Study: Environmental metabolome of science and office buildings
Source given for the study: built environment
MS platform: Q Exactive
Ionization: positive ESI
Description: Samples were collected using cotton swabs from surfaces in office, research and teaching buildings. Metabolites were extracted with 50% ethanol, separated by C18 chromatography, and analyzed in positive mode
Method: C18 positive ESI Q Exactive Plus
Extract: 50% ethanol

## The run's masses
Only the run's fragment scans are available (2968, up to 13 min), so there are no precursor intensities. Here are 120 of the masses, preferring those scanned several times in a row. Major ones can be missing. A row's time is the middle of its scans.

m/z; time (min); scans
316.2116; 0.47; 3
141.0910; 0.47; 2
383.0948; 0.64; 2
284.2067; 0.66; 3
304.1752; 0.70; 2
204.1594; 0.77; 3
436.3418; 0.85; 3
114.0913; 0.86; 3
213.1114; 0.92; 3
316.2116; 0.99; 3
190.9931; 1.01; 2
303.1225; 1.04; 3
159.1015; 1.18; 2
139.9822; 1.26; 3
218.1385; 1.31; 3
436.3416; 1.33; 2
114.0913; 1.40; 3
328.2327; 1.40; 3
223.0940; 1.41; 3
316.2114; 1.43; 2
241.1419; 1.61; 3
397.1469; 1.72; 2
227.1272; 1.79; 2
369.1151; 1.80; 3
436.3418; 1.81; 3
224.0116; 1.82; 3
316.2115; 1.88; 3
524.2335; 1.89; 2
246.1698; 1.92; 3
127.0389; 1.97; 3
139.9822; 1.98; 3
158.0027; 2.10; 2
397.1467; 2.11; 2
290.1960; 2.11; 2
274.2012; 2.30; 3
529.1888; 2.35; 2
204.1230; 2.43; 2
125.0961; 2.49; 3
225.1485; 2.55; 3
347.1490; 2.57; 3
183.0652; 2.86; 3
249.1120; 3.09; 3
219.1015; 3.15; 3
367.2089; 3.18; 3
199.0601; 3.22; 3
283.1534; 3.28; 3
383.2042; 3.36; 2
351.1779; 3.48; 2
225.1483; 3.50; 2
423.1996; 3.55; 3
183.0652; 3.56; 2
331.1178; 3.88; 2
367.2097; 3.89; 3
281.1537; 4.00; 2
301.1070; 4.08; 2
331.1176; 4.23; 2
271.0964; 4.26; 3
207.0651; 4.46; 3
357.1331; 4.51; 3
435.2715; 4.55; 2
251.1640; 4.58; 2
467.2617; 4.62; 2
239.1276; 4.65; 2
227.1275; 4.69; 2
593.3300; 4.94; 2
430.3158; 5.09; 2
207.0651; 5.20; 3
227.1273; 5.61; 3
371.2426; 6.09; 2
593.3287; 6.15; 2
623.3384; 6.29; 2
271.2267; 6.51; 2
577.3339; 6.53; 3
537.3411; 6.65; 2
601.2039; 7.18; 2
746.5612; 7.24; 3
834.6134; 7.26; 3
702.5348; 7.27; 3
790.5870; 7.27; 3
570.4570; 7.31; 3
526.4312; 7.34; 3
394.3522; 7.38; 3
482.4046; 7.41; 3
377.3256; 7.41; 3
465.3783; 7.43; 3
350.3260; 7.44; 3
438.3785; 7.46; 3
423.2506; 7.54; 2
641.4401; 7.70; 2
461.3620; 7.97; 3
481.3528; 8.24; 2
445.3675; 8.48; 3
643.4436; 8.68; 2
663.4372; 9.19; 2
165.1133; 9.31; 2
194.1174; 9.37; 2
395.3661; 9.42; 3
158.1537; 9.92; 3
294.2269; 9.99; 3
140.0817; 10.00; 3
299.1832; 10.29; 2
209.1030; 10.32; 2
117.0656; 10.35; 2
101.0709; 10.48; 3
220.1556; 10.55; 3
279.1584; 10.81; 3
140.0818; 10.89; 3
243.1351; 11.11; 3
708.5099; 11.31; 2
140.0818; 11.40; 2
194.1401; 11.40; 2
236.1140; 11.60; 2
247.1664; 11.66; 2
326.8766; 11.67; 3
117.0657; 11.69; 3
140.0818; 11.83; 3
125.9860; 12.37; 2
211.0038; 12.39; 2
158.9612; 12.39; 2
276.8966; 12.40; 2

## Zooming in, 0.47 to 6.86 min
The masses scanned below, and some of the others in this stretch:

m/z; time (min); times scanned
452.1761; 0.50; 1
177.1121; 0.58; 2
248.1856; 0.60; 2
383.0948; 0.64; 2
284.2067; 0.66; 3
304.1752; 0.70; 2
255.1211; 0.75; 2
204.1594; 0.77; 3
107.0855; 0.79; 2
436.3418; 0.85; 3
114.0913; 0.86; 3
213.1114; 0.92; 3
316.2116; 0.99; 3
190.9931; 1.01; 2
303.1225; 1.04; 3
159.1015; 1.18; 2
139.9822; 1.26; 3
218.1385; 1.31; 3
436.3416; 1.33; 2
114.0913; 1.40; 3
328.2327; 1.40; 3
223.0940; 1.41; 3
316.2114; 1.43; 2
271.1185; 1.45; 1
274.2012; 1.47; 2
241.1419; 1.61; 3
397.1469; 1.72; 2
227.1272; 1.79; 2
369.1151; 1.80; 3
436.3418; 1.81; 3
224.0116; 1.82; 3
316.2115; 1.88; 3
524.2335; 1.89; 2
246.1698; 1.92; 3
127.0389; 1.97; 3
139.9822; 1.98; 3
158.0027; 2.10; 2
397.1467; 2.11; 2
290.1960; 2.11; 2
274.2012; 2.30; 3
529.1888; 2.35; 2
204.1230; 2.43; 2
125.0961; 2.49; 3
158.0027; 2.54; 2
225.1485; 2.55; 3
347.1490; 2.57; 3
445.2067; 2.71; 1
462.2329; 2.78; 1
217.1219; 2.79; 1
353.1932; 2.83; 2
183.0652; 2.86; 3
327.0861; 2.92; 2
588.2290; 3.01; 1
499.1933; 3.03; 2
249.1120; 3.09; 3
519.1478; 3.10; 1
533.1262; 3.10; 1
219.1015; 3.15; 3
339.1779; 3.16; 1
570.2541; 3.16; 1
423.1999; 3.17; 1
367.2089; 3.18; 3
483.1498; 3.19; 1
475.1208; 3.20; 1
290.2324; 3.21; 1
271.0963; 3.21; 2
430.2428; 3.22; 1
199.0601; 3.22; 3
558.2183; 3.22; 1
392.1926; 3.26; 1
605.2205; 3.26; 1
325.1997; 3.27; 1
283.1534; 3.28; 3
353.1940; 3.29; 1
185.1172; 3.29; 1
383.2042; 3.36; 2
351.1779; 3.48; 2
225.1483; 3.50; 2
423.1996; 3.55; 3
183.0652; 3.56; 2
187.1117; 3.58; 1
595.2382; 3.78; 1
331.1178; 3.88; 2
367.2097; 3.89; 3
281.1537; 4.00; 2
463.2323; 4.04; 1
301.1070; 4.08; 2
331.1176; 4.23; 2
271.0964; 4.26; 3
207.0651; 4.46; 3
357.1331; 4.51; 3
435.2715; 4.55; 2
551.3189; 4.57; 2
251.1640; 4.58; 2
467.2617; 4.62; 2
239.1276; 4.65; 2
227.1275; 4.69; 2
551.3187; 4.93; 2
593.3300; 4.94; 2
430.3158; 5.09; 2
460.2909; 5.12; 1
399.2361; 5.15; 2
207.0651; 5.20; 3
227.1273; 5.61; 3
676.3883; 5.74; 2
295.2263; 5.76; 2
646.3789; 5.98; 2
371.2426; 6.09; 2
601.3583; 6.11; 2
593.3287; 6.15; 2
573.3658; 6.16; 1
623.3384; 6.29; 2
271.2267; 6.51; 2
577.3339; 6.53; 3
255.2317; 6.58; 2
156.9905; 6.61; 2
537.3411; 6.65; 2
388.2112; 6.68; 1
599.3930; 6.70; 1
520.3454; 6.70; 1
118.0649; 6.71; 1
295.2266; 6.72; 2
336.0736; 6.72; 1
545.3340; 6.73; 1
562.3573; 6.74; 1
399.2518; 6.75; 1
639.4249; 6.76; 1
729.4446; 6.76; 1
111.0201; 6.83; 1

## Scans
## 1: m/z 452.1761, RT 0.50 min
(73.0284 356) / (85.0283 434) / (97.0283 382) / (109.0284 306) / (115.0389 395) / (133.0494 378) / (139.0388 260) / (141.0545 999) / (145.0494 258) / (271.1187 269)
Ion C18H30NO12+, likely [M+NH4]+ of C18H26O12; structure open.
Peak formulas, by exact mass:
- 145.0494: C6H9O4+
- 141.0545: C7H9O3+
- 139.0388: C7H7O3+
- 133.0494: C5H9O4+
- 115.0389: C5H7O3+
- 109.0284: C6H5O2+
- 97.0283: C5H5O2+
- 85.0283: C4H5O2+
- 73.0284: C3H5O2+

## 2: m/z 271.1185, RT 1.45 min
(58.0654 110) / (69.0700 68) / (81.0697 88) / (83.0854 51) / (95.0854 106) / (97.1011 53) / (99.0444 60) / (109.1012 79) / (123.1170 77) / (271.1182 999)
Formula only (level 4): C14H14N4O2, [M+H]+.
Peak formulas, by exact mass:
- 271.1182: C14H15N4O2+ (precursor)
- 99.0444: C5H7O2+ loss of C9H8N4
- 95.0854: C7H11+ loss of C7H4N4O2
- 83.0854: C6H11+ loss of C8H4N4O2
- 81.0697: C6H9+ loss of C8H6N4O2
- 69.0700: C5H9+
- 58.0654: C3H8N+

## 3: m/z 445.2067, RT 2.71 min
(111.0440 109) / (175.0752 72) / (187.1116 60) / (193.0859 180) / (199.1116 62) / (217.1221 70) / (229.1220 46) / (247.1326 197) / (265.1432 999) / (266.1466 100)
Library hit: CC(C=CC1(O)C2(C)COC1(C)CC(OC1OC(CO)C(O)C(O)C1O)C2)=CC(=O)O; C21H32O10; [M+H]+. A positional isomer or stereoisomer could give the same spectrum.
Peak formulas, by exact mass:
- 265.1432: C15H21O4+ loss of C6H12O6
- 247.1326: C15H19O3+ loss of C6H14O7
- 229.1220: C15H17O2+
- 217.1221: C14H17O2+
- 199.1116: C14H15O+
- 193.0859: C11H13O3+
- 187.1116: C13H15O+
- 175.0752: C11H11O2+
- 111.0440: C6H7O2+

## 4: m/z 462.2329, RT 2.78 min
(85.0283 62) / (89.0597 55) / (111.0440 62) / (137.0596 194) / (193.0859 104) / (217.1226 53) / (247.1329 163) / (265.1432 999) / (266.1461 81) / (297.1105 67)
Elutes with scan 3, and the two masses fit one molecule, C21H32O10, as [M+H]+ there and [M+NH4]+ here. From this scan alone: Tentatively dihydrophaseic acid 4-O-glucoside, CC(C=CC1(O)C2(C)COC1(C)CC(OC1OC(CO)C(O)C(O)C1O)C2)=CC(=O)O or a related isomer (C21H32O10, [M+NH4]+).
Candidates for C21H32O10 [M+NH4]+, with the chance of each:
- dihydrophaseic acid 4-O-glucoside, CC(C=CC1(O)C2(C)COC1(C)CC(OC1OC(CO)C(O)C(O)C1O)C2)=CC(=O)O 41%
- CC1C2(OC3OC(CO)C(O)C(O)C3O)CC34CC(=O)OC3(CC(O)C4C)C1(C)CO2 11%
- not listed 48%
Peak formulas, by exact mass:
- 265.1432: C15H21O4+ loss of C6H15NO6
- 247.1329: C15H19O3+
- 217.1226: C14H17O2+
- 193.0859: C11H13O3+
- 137.0596: C8H9O2+
- 111.0440: C6H7O2+
- 89.0597: C4H9O2+
- 85.0283: C4H5O2+

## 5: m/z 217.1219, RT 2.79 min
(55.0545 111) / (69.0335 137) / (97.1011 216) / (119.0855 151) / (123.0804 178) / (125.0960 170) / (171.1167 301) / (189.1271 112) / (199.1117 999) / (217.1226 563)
Composition C14H17O2+; not identified further.
Peak formulas, by exact mass:
- 217.1226: C14H17O2+ (precursor)
- 199.1117: C14H15O+ loss of H2O
- 189.1271: C13H17O+ loss of CO
- 171.1167: C13H15+ loss of CH2O2
- 123.0804: C8H11O+ loss of C6H6O
- 119.0855: C9H11+ loss of C5H6O2
- 97.1011: C7H13+ loss of C7H4O2
- 69.0335: C4H5O+ loss of C10H12O
- 55.0545: C4H7+ loss of C10H10O2

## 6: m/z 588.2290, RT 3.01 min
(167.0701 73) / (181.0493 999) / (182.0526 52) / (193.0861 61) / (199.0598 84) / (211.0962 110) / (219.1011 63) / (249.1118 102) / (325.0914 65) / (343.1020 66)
Ion C26H38NO14+, likely [M+NH4]+ of C26H34O14; structure open.
Peak formulas, by exact mass:
- 343.1020: C15H19O9+
- 325.0914: C15H17O8+
- 249.1118: C14H17O4+
- 219.1011: C13H15O3+
- 211.0962: C11H15O4+
- 199.0598: C9H11O5+
- 193.0861: C11H13O3+
- 181.0493: C9H9O4+
- 167.0701: C9H11O3+

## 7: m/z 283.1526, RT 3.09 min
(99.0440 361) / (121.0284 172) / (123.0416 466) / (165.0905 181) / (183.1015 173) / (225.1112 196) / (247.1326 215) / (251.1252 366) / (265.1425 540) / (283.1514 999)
Precursor loses H2O to 265.1425, 2 H2O to 247.1326. Fragments with one fitting formula: 99.0440 C5H7O2+.

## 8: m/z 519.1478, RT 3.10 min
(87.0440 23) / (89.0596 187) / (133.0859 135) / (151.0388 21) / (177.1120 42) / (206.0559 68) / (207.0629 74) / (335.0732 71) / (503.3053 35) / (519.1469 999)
Ion C23H28NaO12+, likely [M+Na]+ of C23H28O12; structure open. A better scan would help confirm this.
Candidates for C23H28O12 [M+Na]+, with the chance of each:
- COc1cc(CO)ccc1OC1OC(COC(=O)c2cc(OC)c(O)c(OC)c2)C(O)C(O)C1O 25%
- COc1cc(C(=O)OCC2OC(Oc3ccc(CCO)cc3O)C(O)C(O)C2O)cc(OC)c1O 6%
- COc1cc(C(=O)OCC2OC(Oc3cc(CCO)ccc3O)C(O)C(O)C2O)cc(OC)c1O 5%
- not listed 64%
Peak formulas, by exact mass:
- 519.1469: C23H28NaO12+ (precursor)
- 335.0732: C14H16NaO8+ loss of C9H12O4
- 207.0629: C9H12NaO4+
- 177.1120: C8H17O4+
- 151.0388: C8H7O3+
- 133.0859: C6H13O3+
- 89.0596: C4H9O2+
- 87.0440: C4H7O2+

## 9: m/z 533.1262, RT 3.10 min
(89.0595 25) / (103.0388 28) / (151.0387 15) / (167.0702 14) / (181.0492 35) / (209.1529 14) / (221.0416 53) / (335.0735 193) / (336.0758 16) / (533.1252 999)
Ion C23H26NaO13+, likely [M+Na]+ of C23H26O13; structure open.
Candidates for C23H26O13 [M+Na]+, with the chance of each:
- COc1cc(C(=O)OCC2OC(Oc3c(OC)cc(C(=O)O)cc3OC)C(O)C(O)C2O)ccc1O (in silico) 7%
- COc1cc(C(=O)O)ccc1OC1OC(COC(=O)c2cc(OC)c(O)c(OC)c2)C(O)C(O)C1O 5%
- COc1cc(C(=O)OCC2OC(OC(=O)c3cc(OC)c(O)c(OC)c3)C(O)C(O)C2O)ccc1O (in silico) 5%
- not listed 83%
Peak formulas, by exact mass:
- 533.1252: C23H26NaO13+ (precursor)
- 335.0735: C14H16NaO8+ loss of C9H10O5
- 221.0416: C9H10NaO5+
- 209.1529: C13H21O2+
- 181.0492: C9H9O4+
- 167.0702: C9H11O3+
- 151.0387: C8H7O3+
- 103.0388: C4H7O3+
- 89.0595: C4H9O2+

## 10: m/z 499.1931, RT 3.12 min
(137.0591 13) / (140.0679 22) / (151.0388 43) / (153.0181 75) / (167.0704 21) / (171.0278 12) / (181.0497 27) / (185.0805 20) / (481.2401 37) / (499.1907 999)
Ion C25H32NaO9+, likely [M+Na]+ of C25H32O9; structure open.
Peak formulas, by exact mass:
- 499.1907: C25H32NaO9+ (precursor)
- 185.0805: C9H13O4+
- 181.0497: C9H9O4+
- 171.0278: C7H7O5+
- 167.0704: C9H11O3+
- 153.0181: C7H5O4+
- 151.0388: C8H7O3+
- 137.0591: C8H9O2+

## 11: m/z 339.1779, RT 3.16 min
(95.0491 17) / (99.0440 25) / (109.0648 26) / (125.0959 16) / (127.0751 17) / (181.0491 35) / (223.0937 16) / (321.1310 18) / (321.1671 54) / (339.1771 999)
Ion C16H28NaO6+, likely [M+Na]+ of C16H28O6; structure open.
Candidates for C16H28O6 [M+Na]+, with the chance of each:
- CCCC(O)CC1CC(O)C=CC(O)C(O)C(C)(C)C(=O)O1 10%
- not listed 90%
Peak formulas, by exact mass:
- 339.1771: C16H28NaO6+ (precursor)
- 321.1671: C16H26NaO5+ loss of H2O
- 223.0937: C10H16NaO4+ loss of C6H12O2
- 181.0491: C9H9O4+
- 127.0751: C7H11O2+
- 109.0648: C7H9O+
- 99.0440: C5H7O2+
- 95.0491: C6H7O+

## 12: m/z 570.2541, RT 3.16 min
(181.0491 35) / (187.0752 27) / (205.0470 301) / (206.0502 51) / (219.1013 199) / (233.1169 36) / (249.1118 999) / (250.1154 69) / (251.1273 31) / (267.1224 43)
Ion C27H40NO12+, likely [M+NH4]+ of C27H36O12; structure open.
Peak formulas, by exact mass:
- 267.1224: C14H19O5+
- 249.1118: C14H17O4+
- 219.1013: C13H15O3+

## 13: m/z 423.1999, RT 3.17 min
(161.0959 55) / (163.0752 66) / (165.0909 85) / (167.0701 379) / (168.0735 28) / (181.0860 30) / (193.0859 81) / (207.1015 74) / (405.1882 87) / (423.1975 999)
Precursor loses H2O to 405.1882. Ranked ion formulas (unconfirmed): C17H32ClN4O6+, score 0.12; C20H32NaO8+, score 0.11.

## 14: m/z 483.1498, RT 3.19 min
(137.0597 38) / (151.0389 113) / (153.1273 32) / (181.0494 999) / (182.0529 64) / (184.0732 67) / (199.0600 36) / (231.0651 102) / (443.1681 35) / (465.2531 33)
Tentatively COc1cc(OC2OC(COC(=O)c3cc(OC)c(O)c(OC)c3)C(O)C(O)C2O)ccc1O or a related isomer (C22H26O12, [M+H]+). Likely class: Tannins.
Candidates for C22H26O12 [M+H]+, with the chance of each:
- COc1cc(OC2OC(COC(=O)c3cc(OC)c(O)c(OC)c3)C(O)C(O)C2O)ccc1O 16%
- 4-Hydroxy-2-methoxyphenol 1-O-(6-O-syringoyl)glucoside, COc1cc(O)ccc1OC1OC(COC(=O)c2cc(OC)c(O)c(OC)c2)C(O)C(O)C1O 4%
- not listed 80%
Peak formulas, by exact mass:
- 231.0651: C13H11O4+
- 181.0494: C9H9O4+
- 151.0389: C8H7O3+

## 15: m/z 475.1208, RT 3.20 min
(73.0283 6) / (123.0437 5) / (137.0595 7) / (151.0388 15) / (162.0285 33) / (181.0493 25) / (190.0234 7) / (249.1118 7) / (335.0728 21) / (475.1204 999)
Tentatively COc1cc(C(=O)OCC2OC(Oc3ccc(O)cc3OC)C(O)C(O)C2O)ccc1O or a related isomer (C21H24O11, [M+Na]+).
Candidates for C21H24O11 [M+Na]+, with the chance of each:
- COc1cc(C(=O)OCC2OC(Oc3ccc(O)cc3OC)C(O)C(O)C2O)ccc1O 18%
- COc1cc(OC2OC(COC(=O)c3ccc(O)c(OC)c3)C(O)C(O)C2O)ccc1O 5%
- not listed 77%
Peak formulas, by exact mass:
- 475.1204: C21H24NaO11+ (precursor)
- 335.0728: C14H16NaO8+ loss of C7H8O3
- 249.1118: C14H17O4+
- 190.0234: C8H7NaO4+•
- 181.0493: C9H9O4+
- 162.0285: C7H7NaO3+•
- 151.0388: C8H7O3+
- 137.0595: C8H9O2+
- 123.0437: C7H7O2+
- 73.0283: C3H5O2+

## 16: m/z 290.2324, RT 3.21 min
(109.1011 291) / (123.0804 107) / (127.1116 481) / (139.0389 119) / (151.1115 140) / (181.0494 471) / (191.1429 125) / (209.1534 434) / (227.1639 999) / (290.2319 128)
Ion C15H32NO4+, likely [M+NH4]+ of C15H28O4; structure open.
Peak formulas, by exact mass:
- 290.2319: C15H32NO4+ (precursor)
- 227.1639: C13H23O3+
- 209.1534: C13H21O2+
- 191.1429: C13H19O+
- 151.1115: C10H15O+
- 127.1116: C8H15O+ loss of C7H17NO3
- 123.0804: C8H11O+
- 109.1011: C8H13+

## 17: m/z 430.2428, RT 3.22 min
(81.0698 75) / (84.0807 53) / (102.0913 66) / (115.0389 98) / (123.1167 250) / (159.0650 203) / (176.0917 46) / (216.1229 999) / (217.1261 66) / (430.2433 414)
[M+H]+ of C21H35NO8, probably COC(=O)CCC(=O)OCCN1C(C)(C)CC(OC(=O)CCC(=O)OC)CC1(C)C.
Candidates for C21H35NO8 [M+H]+, with the chance of each:
- COC(=O)CCC(=O)OCCN1C(C)(C)CC(OC(=O)CCC(=O)OC)CC1(C)C 78%
- not listed 22%
Peak formulas, by exact mass:
- 430.2433: C21H36NO8+ (precursor)
- 216.1229: C10H18NO4+
- 176.0917: C7H14NO4+
- 159.0650: C7H11O4+ (*CCOC(=O)CCC(=O)OC)
- 123.1167: C9H15+
- 115.0389: C5H7O3+ (*C(=O)CCC(=O)OC)
- 102.0913: C5H12NO+
- 84.0807: C5H10N+ tetrahydropyridinium (piperidine type)
- 81.0698: C6H9+

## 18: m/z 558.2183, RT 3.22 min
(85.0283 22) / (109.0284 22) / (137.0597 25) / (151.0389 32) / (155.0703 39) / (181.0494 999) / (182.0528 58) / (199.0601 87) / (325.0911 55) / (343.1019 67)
Tentative composition C25H36NO13+.
Peak formulas, by exact mass:
- 343.1019: C15H19O9+
- 325.0911: C15H17O8+
- 199.0601: C9H11O5+
- 181.0494: C9H9O4+

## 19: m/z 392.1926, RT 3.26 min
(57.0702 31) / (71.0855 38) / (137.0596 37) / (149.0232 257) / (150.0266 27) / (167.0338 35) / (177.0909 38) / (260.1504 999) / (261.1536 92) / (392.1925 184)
Reads as magnesium adduct ion (MgC16H33N2O5Cl+).

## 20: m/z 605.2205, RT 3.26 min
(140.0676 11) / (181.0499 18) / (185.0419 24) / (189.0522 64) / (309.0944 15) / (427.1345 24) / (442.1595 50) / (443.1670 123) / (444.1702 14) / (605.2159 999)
Precursor loses C6H10O5 to 443.1670.

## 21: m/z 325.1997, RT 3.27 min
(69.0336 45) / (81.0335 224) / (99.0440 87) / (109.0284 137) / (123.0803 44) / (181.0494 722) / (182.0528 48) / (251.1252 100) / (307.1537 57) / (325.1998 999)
Ranked ion formulas (unconfirmed): C18H29O5+, score 0.76. If C18H29O5+: fragments: 181.0494 C9H9O4+, 123.0803 C8H11O+, 109.0284 C6H5O2+, 99.0440 C5H7O2+, 81.0335 C5H5O+, 69.0336 C4H5O+.

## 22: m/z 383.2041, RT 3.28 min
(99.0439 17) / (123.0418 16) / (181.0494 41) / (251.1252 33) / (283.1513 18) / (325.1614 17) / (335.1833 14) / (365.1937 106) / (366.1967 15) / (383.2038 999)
Ion C18H32NaO7+, likely [M+Na]+ of C18H32O7; structure open.
Peak formulas, by exact mass:
- 383.2038: C18H32NaO7+ (precursor)
- 365.1937: C18H30NaO6+ loss of H2O
- 335.1833: C17H28NaO5+ loss of CH4O2
- 325.1614: C15H26NaO6+ loss of C3H6O
- 283.1513: C13H24NaO5+ loss of C5H8O2
- 251.1252: C12H20NaO4+ loss of C6H12O3
- 181.0494: C9H9O4+
- 123.0418: C5H8NaO2+
- 99.0439: C5H7O2+

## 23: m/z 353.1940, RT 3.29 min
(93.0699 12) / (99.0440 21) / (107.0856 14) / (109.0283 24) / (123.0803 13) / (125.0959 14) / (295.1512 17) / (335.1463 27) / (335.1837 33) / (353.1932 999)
Tentative composition C17H30NaO6+. A better scan would help confirm this.
Peak formulas, by exact mass:
- 353.1932: C17H30NaO6+ (precursor)
- 335.1837: C17H28NaO5+ loss of H2O
- 295.1512: C14H24NaO5+ loss of C3H6O
- 123.0803: C8H11O+
- 109.0283: C6H5O2+
- 107.0856: C8H11+
- 99.0440: C5H7O2+
- 93.0699: C7H9+

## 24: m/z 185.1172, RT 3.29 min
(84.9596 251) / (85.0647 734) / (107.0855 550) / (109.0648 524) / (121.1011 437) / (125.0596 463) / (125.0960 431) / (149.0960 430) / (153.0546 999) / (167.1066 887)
Ion C10H17O3+, likely [M+H]+ of C10H16O3; structure open.
Peak formulas, by exact mass:
- 167.1066: C10H15O2+ loss of H2O
- 149.0960: C10H13O+ loss of 2 H2O
- 125.0596: C7H9O2+ loss of C3H8O
- 109.0648: C7H9O+ loss of C3H8O2
- 107.0855: C8H11+ loss of C2H6O3
- 85.0647: C5H9O+ loss of C5H8O2

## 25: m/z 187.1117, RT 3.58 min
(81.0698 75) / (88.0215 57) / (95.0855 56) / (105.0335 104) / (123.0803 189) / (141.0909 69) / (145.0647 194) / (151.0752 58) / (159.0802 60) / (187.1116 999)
Composition C13H15O+; not identified further.
Peak formulas, by exact mass:
- 187.1116: C13H15O+ (precursor)
- 159.0802: C11H11O+ loss of C2H4
- 145.0647: C10H9O+ loss of C3H6
- 123.0803: C8H11O+ loss of C5H4
- 105.0335: C7H5O+ loss of C6H10
- 95.0855: C7H11+ loss of C6H4O
- 81.0698: C6H9+ loss of C7H6O

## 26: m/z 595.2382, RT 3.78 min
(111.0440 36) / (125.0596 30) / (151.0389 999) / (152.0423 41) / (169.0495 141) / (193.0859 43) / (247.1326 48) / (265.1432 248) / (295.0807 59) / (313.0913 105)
Tentative composition C29H39O13+.
Peak formulas, by exact mass:
- 313.0913: C14H17O8+
- 295.0807: C14H15O7+
- 265.1432: C15H21O4+
- 247.1326: C15H19O3+
- 193.0859: C11H13O3+
- 169.0495: C8H9O4+
- 151.0389: C8H7O3+

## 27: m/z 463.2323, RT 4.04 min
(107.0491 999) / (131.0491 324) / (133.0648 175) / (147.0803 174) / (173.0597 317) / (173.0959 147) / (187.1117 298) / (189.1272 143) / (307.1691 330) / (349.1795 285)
Ion C25H35O8+, likely [M+H]+ of C25H34O8; structure open.
Candidates for C25H34O8 [M+H]+, with the chance of each:
- OCC1OC(OC(CCCCc2ccc(O)cc2)CCc2ccc(O)cc2)C(O)C(O)C1O 10%
- not listed 90%
Peak formulas, by exact mass:
- 349.1795: C23H25O3+
- 189.1272: C13H17O+
- 187.1117: C13H15O+
- 173.0959: C12H13O+
- 173.0597: C11H9O2+
- 147.0803: C10H11O+
- 133.0648: C9H9O+
- 131.0491: C9H7O+
- 107.0491: C7H7O+

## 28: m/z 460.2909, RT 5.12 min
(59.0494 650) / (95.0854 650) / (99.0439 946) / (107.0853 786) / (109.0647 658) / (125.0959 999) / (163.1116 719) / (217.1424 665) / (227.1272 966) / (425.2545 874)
Ion C23H42NO8+, likely [M+NH4]+ of C23H38O8; structure open.
Peak formulas, by exact mass:
- 425.2545: C23H37O7+ loss of H2O + NH3
- 227.1272: C12H19O4+
- 217.1424: C11H21O4+
- 163.1116: C11H15O+
- 109.0647: C7H9O+
- 107.0853: C8H11+
- 99.0439: C5H7O2+
- 95.0854: C7H11+
- 59.0494: C3H7O+

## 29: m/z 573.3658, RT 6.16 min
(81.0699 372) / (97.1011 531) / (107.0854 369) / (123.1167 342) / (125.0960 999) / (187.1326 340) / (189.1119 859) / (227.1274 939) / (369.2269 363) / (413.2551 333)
Fragments with one fitting formula: 123.1167 C9H15+, 107.0854 C8H11+, 97.1011 C7H13+, 81.0699 C6H9+. Ranked ion formulas (unconfirmed): C34H50N2NaO4+, score 0.20.

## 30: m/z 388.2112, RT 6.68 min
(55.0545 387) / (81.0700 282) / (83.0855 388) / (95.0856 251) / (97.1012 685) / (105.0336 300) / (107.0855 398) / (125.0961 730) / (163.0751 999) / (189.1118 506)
Composition C22H30NO5+; not identified further. A better scan would help confirm this.
Peak formulas, by exact mass:
- 189.1118: C9H17O4+ loss of C13H13NO
- 163.0751: C10H11O2+
- 107.0855: C8H11+
- 105.0336: C7H5O+
- 97.1012: C7H13+
- 95.0856: C7H11+
- 83.0855: C6H11+
- 81.0700: C6H9+
- 55.0545: C4H7+

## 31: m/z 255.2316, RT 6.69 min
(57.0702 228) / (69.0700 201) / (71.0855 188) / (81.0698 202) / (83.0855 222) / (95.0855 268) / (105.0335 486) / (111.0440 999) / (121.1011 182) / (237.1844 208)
Composition C16H31O2+; not identified further.
Peak formulas, by exact mass:
- 95.0855: C7H11+ loss of C9H20O2
- 83.0855: C6H11+ loss of C10H20O2
- 81.0698: C6H9+ loss of C10H22O2
- 71.0855: C5H11+ loss of C11H20O2
- 69.0700: C5H9+ loss of C11H22O2
- 57.0702: C4H9+ loss of C12H22O2

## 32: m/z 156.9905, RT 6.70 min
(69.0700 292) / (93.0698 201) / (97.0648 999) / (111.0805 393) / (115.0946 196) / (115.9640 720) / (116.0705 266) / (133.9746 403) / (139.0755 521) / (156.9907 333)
Unknown.

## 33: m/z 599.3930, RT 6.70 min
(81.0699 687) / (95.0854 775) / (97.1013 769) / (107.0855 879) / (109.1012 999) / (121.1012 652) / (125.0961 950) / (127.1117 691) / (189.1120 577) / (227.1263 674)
Fragments with one fitting formula: 127.1117 C8H15O+, 109.1012 C8H13+, 107.0855 C8H11+, 97.1013 C7H13+, 95.0854 C7H11+, 81.0699 C6H9+.

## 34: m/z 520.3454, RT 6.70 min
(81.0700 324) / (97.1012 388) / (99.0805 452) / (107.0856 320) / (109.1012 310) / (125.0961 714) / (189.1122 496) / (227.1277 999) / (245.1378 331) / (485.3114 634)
Fragments with one fitting formula: 109.1012 C8H13+, 107.0856 C8H11+, 99.0805 C6H11O+, 97.1012 C7H13+, 81.0700 C6H9+.

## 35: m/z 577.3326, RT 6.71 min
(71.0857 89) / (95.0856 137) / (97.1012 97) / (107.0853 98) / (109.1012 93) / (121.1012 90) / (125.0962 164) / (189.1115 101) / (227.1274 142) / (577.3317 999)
Tentative composition C30H50NaO9+. A better scan would help confirm this.
Peak formulas, by exact mass:
- 577.3317: C30H50NaO9+ (precursor)
- 227.1274: C12H19O4+
- 189.1115: C9H17O4+
- 109.1012: C8H13+
- 107.0853: C8H11+
- 97.1012: C7H13+
- 95.0856: C7H11+
- 71.0857: C5H11+

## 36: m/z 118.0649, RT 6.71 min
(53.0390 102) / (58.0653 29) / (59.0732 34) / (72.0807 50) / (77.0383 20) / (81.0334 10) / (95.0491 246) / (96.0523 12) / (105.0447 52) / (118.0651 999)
Tentative composition C8H8N+.

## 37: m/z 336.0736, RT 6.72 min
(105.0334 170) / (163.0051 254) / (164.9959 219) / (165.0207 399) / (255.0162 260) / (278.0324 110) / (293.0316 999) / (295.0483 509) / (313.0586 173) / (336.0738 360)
Ranked ion formulas (unconfirmed): C10H21NNaO6P2+, score 0.10.

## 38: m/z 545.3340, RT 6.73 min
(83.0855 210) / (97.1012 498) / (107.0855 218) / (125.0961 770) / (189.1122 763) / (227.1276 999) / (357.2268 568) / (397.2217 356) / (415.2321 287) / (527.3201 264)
Tentative composition C28H49O10+.
Peak formulas, by exact mass:
- 527.3201: C28H47O9+ loss of H2O
- 415.2321: C21H35O8+ loss of C7H14O2
- 397.2217: C21H33O7+ loss of C7H16O3
- 357.2268: C19H33O6+ loss of C9H16O4
- 227.1276: C12H19O4+
- 189.1122: C9H17O4+
- 107.0855: C8H11+
- 97.1012: C7H13+
- 83.0855: C6H11+

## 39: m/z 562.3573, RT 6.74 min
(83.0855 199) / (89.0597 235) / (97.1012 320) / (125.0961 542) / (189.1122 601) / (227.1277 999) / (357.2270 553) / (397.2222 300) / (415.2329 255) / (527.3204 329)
Tentative composition C28H52NO10+.
Peak formulas, by exact mass:
- 527.3204: C28H47O9+ loss of H2O + NH3
- 415.2329: C21H35O8+ loss of C7H17NO2
- 357.2270: C19H33O6+
- 227.1277: C12H19O4+
- 189.1122: C9H17O4+
- 97.1012: C7H13+
- 89.0597: C4H9O2+
- 83.0855: C6H11+

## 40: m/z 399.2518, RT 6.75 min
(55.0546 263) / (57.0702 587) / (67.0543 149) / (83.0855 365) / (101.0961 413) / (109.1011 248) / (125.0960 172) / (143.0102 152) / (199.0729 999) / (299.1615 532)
[M+H]+ of C18H39O7P, probably Tri(butoxyethyl)phosphate, CCCCOCCOP(=O)(OCCOCCCC)OCCOCCCC.
Candidates for C18H39O7P [M+H]+, with the chance of each:
- Tri(butoxyethyl)phosphate, CCCCOCCOP(=O)(OCCOCCCC)OCCOCCCC 76%
- not listed 24%
Peak formulas, by exact mass:
- 299.1615: C12H28O6P+ (*OP(=O)(OCCOCCCC)OCCOCCCC)
- 199.0729: C6H16O5P+
- 143.0102: C2H8O5P+
- 109.1011: C8H13+
- 101.0961: C6H13O+ (*CCOCCCC)
- 83.0855: C6H11+
- 67.0543: C5H7+
- 57.0702: C4H9+ (*CCCC)
- 55.0546: C4H7+

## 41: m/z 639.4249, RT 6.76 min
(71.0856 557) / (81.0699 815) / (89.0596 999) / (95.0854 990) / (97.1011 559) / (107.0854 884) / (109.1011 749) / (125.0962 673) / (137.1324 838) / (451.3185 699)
Fragments with one fitting formula: 137.1324 C10H17+, 109.1011 C8H13+, 107.0854 C8H11+, 97.1011 C7H13+, 95.0854 C7H11+, 89.0596 C4H9O2+, 81.0699 C6H9+, 71.0856 C5H11+. Often a marker: 89.0596 (polyethylene glycol unit); isomers are possible. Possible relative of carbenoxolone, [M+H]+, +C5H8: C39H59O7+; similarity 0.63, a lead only.

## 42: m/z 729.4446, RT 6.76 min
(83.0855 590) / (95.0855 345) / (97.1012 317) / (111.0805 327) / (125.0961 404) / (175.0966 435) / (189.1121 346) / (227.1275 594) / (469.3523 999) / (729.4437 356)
Fragments with one fitting formula: 111.0805 C7H11O+, 97.1012 C7H13+, 95.0855 C7H11+, 83.0855 C6H11+. Ranked ion formulas (unconfirmed): C42H62N2NaO7+, score 0.10.

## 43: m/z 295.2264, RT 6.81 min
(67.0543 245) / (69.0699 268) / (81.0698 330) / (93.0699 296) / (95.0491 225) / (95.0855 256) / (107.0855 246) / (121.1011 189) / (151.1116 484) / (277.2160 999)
Ion C18H31O3+, likely [M+H]+ of C18H30O3; structure open.
Peak formulas, by exact mass:
- 277.2160: C18H29O2+ loss of H2O
- 151.1116: C10H15O+ loss of C8H16O2
- 107.0855: C8H11+ loss of C10H20O3
- 95.0855: C7H11+
- 95.0491: C6H7O+
- 93.0699: C7H9+
- 81.0698: C6H9+
- 69.0699: C5H9+
- 67.0543: C5H7+

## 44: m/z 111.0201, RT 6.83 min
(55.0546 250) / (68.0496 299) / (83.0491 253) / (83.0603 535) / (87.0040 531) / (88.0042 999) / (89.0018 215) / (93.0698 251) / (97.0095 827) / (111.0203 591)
No annotation.

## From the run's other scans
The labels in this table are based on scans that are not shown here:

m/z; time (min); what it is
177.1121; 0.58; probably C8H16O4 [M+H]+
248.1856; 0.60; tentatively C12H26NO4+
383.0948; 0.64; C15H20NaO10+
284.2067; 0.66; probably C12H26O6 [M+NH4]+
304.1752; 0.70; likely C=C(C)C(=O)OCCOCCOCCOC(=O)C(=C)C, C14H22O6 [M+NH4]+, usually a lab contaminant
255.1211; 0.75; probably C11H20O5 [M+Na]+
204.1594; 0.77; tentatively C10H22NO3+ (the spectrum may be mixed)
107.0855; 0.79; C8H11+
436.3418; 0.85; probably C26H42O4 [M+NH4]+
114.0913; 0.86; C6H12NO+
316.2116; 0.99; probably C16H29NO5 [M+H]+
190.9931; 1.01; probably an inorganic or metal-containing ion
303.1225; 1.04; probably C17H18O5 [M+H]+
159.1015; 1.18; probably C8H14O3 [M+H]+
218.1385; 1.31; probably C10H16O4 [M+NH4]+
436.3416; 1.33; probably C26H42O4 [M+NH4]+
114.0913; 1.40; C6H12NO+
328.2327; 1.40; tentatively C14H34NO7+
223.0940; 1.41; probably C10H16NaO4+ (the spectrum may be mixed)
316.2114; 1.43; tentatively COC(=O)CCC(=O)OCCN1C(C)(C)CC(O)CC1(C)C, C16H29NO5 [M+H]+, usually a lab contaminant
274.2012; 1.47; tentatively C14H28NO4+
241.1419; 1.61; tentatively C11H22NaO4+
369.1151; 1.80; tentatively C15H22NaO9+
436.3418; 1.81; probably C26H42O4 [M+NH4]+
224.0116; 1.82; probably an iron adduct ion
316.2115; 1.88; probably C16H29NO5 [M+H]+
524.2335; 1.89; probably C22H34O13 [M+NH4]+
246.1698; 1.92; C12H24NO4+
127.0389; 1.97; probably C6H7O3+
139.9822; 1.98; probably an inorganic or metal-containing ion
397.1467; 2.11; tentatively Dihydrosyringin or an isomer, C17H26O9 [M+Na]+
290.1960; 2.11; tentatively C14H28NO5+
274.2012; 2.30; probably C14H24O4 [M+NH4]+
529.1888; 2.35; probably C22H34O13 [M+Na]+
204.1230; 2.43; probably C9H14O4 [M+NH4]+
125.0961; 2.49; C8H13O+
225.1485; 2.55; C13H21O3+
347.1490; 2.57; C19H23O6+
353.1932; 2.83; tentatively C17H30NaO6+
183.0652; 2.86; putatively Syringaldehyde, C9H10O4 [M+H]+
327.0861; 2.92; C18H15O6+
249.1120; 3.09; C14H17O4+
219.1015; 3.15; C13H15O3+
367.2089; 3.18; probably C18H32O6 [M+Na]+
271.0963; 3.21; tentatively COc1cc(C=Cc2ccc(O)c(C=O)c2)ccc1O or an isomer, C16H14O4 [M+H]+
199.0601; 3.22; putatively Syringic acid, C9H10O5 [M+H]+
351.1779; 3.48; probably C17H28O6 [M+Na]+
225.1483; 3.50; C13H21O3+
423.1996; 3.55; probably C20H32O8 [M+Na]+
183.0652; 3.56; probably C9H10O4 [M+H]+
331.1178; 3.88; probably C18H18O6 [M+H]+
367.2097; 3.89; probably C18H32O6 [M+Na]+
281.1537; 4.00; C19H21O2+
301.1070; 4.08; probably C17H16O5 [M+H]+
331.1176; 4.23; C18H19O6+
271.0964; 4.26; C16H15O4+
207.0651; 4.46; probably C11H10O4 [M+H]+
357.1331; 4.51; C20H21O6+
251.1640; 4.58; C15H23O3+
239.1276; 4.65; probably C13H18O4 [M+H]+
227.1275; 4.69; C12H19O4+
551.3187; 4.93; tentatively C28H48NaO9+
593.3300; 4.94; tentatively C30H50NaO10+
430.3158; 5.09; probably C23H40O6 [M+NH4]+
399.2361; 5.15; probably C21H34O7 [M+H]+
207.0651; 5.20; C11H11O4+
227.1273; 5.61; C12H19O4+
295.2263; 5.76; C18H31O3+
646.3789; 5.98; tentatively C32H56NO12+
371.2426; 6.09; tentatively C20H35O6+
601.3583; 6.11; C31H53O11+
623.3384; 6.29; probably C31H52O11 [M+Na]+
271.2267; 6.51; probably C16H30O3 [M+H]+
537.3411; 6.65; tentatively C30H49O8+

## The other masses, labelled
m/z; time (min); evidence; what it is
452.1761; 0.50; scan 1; probably C18H26O12 [M+NH4]+
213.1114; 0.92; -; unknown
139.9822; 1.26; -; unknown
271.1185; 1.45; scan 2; probably C14H14N4O2 [M+H]+
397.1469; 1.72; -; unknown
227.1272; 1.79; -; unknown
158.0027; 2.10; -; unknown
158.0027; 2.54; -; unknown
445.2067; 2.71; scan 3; putatively CC(C=CC1(O)C2(C)COC1(C)CC(OC1OC(CO)C(O)C(O)C1O)C2)=CC(=O)O or an isomer, C21H32O10 [M+H]+
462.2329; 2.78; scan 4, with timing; tentatively dihydrophaseic acid 4-O-glucoside or an isomer, C21H32O10 [M+NH4]+, though it may just be [M+NH4]+ of the molecule that gives 445.2067 (C21H32O10)
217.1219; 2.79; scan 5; C14H17O2+
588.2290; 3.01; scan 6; probably C26H34O14 [M+NH4]+
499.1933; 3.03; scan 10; probably C25H32O9 [M+Na]+
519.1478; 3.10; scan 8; probably C23H28O12 [M+Na]+
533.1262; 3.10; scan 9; probably C23H26O13 [M+Na]+
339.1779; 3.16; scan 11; probably C16H28O6 [M+Na]+
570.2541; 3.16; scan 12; probably C27H36O12 [M+NH4]+
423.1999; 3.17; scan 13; unknown
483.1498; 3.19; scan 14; tentatively COc1cc(OC2OC(COC(=O)c3cc(OC)c(O)c(OC)c3)C(O)C(O)C2O)ccc1O or an isomer, C22H26O12 [M+H]+
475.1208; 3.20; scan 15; tentatively COc1cc(C(=O)OCC2OC(Oc3ccc(O)cc3OC)C(O)C(O)C2O)ccc1O or an isomer, C21H24O11 [M+Na]+
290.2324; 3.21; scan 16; probably C15H28O4 [M+NH4]+
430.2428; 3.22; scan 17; likely COC(=O)CCC(=O)OCCN1C(C)(C)CC(OC(=O)CCC(=O)OC)CC1(C)C, C21H35NO8 [M+H]+, usually a lab contaminant
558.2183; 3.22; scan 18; tentatively C25H36NO13+
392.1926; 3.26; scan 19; probably a magnesium adduct ion
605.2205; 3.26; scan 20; unknown
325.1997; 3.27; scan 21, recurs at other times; unknown (perhaps background, or a peak's tail)
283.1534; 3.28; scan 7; unknown
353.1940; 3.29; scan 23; tentatively C17H30NaO6+
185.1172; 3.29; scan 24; probably C10H16O3 [M+H]+
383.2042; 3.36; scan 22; probably C18H32O7 [M+Na]+
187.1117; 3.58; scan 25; C13H15O+
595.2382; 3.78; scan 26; tentatively C29H39O13+
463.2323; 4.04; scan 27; probably C25H34O8 [M+H]+
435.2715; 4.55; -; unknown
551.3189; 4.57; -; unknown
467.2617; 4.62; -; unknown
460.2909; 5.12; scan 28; probably C23H38O8 [M+NH4]+
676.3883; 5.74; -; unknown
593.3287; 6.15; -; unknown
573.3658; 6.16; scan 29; unknown
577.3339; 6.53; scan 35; tentatively C30H50NaO9+
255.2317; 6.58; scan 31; C16H31O2+
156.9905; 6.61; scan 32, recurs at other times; unknown (perhaps background, or a peak's tail)
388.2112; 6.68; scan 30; probably C22H30NO5+
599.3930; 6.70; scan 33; unknown
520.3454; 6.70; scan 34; unknown
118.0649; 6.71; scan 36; tentatively C8H8N+
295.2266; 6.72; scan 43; probably C18H30O3 [M+H]+
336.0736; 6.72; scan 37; unknown
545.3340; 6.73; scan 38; tentatively C28H49O10+
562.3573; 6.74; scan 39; tentatively C28H52NO10+
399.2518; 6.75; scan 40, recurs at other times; likely Tri(butoxyethyl)phosphate, C18H39O7P [M+H]+, usually a lab contaminant (perhaps background, or a peak's tail)
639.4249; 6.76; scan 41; unknown
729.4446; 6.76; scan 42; unknown
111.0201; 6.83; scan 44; unknown